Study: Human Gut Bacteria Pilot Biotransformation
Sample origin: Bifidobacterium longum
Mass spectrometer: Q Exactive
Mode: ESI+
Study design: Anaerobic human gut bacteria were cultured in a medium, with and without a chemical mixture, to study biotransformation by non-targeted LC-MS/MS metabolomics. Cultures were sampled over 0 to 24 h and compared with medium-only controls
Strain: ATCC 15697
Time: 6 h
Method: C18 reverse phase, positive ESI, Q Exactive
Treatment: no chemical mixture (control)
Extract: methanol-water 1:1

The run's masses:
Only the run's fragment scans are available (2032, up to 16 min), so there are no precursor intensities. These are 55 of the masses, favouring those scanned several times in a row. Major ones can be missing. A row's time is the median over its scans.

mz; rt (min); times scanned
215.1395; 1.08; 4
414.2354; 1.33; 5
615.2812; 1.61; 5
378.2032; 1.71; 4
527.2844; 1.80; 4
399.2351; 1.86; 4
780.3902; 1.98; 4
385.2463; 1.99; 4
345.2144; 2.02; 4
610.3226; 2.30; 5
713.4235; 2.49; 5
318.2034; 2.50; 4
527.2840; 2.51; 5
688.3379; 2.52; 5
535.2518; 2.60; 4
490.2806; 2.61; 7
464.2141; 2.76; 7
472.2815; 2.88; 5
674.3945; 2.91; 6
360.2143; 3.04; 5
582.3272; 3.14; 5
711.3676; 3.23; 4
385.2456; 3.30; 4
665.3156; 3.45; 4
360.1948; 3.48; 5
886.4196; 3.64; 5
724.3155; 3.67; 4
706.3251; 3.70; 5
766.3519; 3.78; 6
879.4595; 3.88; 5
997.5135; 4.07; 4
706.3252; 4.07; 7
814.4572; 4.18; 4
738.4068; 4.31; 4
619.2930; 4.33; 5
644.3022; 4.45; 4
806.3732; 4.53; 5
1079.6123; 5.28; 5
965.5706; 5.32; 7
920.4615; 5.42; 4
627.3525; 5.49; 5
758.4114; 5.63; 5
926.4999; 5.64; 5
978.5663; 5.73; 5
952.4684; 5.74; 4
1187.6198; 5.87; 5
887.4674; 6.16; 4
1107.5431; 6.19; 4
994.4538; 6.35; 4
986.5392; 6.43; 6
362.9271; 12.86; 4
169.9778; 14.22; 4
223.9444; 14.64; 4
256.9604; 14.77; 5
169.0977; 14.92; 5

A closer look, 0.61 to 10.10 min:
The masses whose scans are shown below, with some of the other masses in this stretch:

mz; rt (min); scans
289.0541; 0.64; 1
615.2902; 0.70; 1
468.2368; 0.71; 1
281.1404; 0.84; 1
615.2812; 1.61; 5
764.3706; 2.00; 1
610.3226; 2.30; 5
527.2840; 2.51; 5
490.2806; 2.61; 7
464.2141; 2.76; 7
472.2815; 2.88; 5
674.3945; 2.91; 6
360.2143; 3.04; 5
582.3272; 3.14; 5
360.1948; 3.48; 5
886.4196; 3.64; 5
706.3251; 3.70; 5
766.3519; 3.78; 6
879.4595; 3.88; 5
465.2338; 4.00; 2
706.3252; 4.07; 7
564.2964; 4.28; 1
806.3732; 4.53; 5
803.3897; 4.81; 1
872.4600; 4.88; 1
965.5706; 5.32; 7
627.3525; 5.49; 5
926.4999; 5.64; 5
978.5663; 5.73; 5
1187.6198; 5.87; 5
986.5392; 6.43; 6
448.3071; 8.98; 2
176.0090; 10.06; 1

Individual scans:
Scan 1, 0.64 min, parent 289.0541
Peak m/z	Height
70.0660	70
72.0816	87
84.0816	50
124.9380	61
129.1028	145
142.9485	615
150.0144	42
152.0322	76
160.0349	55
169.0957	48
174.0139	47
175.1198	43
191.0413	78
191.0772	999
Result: Losses from the precursor: H3PO4 to 191.0772. By mass alone: 72.0816 C4H10N+, 70.0660 C4H8N+.

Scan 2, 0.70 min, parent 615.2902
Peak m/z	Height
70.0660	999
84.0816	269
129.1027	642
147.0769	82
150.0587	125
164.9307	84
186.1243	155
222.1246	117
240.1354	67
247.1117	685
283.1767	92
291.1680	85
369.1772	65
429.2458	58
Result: By mass alone: 147.0769 C5H11N2O3+, 129.1027 C6H13N2O+, 84.0816 C5H10N+, 70.0660 C4H8N+.

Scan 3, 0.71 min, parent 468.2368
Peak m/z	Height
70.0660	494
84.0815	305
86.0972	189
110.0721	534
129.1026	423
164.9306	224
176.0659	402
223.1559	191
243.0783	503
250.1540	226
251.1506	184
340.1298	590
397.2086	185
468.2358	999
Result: By mass alone: 129.1026 C6H13N2O+, 86.0972 C5H12N+, 84.0815 C5H10N+, 70.0660 C4H8N+. Tentative formulas, best first: C23H30N7O4+, score 0.08.

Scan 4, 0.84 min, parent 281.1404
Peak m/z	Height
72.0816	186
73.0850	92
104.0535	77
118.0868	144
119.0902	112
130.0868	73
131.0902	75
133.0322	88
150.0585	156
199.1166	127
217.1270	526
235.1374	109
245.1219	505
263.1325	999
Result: By mass alone: 72.0816 C4H10N+.

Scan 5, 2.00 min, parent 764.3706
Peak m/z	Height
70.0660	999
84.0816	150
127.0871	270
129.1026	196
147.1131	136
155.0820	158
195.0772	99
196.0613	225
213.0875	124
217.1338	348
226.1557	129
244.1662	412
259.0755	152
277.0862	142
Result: Tentative composition C35H54N7O10S+. A better scan would help confirm this.
Fragment ions:
  m/z 70.0660 C4H8N+
  m/z 84.0816 C5H10N+
  m/z 127.0871 C6H11N2O+
  m/z 129.1026 C6H13N2O+
  m/z 147.1131 C6H15N2O2+
  m/z 155.0820 C7H11N2O2+
  m/z 195.0772 C9H11N2O3+
  m/z 213.0875 C9H13N2O4+
  m/z 217.1338 C13H17N2O+
  m/z 226.1557 C11H20N3O2+
  m/z 244.1662 C11H22N3O3+

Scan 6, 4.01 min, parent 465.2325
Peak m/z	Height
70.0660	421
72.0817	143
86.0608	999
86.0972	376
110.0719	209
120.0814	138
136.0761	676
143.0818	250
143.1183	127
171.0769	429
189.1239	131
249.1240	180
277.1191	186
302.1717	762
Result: By mass alone: 171.0769 C7H11N2O3+, 143.1183 C7H15N2O+, 143.0818 C6H11N2O2+, 136.0761 C8H10NO+, 120.0814 C8H10N+, 110.0719 C5H8N3+, 86.0972 C5H12N+, 86.0608 C4H8NO+, 72.0817 C4H10N+, 70.0660 C4H8N+.

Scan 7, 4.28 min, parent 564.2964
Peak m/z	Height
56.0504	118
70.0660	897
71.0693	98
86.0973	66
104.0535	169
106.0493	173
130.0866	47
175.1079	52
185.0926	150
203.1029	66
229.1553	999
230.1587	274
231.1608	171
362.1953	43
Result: By mass alone: 86.0973 C5H12N+, 70.0660 C4H8N+.

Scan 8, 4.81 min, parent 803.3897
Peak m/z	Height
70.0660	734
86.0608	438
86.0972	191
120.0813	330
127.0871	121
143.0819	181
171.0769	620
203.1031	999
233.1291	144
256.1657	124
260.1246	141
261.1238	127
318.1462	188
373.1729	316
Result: By mass alone: 171.0769 C7H11N2O3+, 143.0819 C6H11N2O2+, 127.0871 C6H11N2O+, 120.0813 C8H10N+, 86.0972 C5H12N+, 86.0608 C4H8NO+, 70.0660 C4H8N+.

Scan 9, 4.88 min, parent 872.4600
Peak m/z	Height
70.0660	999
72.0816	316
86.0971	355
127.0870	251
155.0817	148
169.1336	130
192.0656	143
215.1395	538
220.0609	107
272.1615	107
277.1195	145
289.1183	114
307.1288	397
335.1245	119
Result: By mass alone: 127.0870 C6H11N2O+, 86.0971 C5H12N+, 72.0816 C4H10N+, 70.0660 C4H8N+.

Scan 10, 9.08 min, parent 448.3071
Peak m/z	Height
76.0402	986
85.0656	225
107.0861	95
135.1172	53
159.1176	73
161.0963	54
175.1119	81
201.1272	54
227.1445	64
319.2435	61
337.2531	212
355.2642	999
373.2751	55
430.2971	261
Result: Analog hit: Glycolithocholic acid | CC(CCC(=O)NCC(=O)O)C1CCC2C3CCC4CC(O)CCC4(C)C3CCC12C | [M+H]+ | delta +13.9793 | +O -H2. Ion C26H42NO5+, neutral C26H41NO5. The link is tentative.
Fragment ions:
  m/z 76.0402 C2H6NO2+
  m/z 85.0656 C5H9O+
  m/z 107.0861 C8H11+
  m/z 135.1172 C10H15+
  m/z 159.1176 C12H15+
  m/z 161.0963 C11H13O+
  m/z 175.1119 C12H15O+
  m/z 201.1272 C14H17O+
  m/z 227.1445 C16H19O+
  m/z 337.2531 C24H33O+
  m/z 355.2642 C24H35O2+ (C2H7NO3 lost)

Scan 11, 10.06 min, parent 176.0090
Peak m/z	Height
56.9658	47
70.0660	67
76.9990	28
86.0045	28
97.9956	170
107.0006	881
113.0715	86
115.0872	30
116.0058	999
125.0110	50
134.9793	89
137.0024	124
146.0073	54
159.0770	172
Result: Unassigned.

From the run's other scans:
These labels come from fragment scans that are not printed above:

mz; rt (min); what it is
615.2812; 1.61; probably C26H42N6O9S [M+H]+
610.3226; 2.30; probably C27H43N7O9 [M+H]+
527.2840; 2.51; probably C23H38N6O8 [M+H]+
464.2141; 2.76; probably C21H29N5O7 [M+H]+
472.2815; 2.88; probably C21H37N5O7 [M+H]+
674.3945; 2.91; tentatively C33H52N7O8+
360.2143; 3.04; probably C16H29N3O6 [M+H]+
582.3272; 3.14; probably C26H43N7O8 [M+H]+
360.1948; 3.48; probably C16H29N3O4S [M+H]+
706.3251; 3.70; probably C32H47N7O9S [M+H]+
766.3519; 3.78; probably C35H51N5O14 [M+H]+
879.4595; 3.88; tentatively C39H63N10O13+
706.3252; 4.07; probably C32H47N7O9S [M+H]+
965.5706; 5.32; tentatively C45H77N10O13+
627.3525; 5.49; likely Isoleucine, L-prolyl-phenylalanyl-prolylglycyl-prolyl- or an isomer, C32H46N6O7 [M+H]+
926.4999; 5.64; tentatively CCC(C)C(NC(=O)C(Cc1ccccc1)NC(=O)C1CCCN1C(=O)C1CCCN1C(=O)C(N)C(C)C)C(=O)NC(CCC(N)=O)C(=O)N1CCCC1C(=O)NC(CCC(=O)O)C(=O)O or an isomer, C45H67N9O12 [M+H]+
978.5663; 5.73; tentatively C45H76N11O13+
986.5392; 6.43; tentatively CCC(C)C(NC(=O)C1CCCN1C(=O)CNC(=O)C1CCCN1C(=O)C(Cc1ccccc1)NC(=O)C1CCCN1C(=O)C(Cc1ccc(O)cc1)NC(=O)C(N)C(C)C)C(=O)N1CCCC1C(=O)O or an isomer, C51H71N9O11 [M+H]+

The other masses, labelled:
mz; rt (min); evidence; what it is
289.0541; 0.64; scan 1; unassigned
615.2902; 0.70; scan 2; unassigned
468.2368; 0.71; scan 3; unassigned
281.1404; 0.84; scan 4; unassigned
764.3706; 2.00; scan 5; tentatively C35H54N7O10S+
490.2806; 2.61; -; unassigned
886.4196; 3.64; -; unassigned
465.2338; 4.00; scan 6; unassigned
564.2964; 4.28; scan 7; unassigned
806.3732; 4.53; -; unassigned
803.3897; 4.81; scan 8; unassigned
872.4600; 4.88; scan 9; unassigned
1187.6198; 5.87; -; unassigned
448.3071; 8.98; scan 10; probably C26H41NO5 [M+H]+
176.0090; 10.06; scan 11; unassigned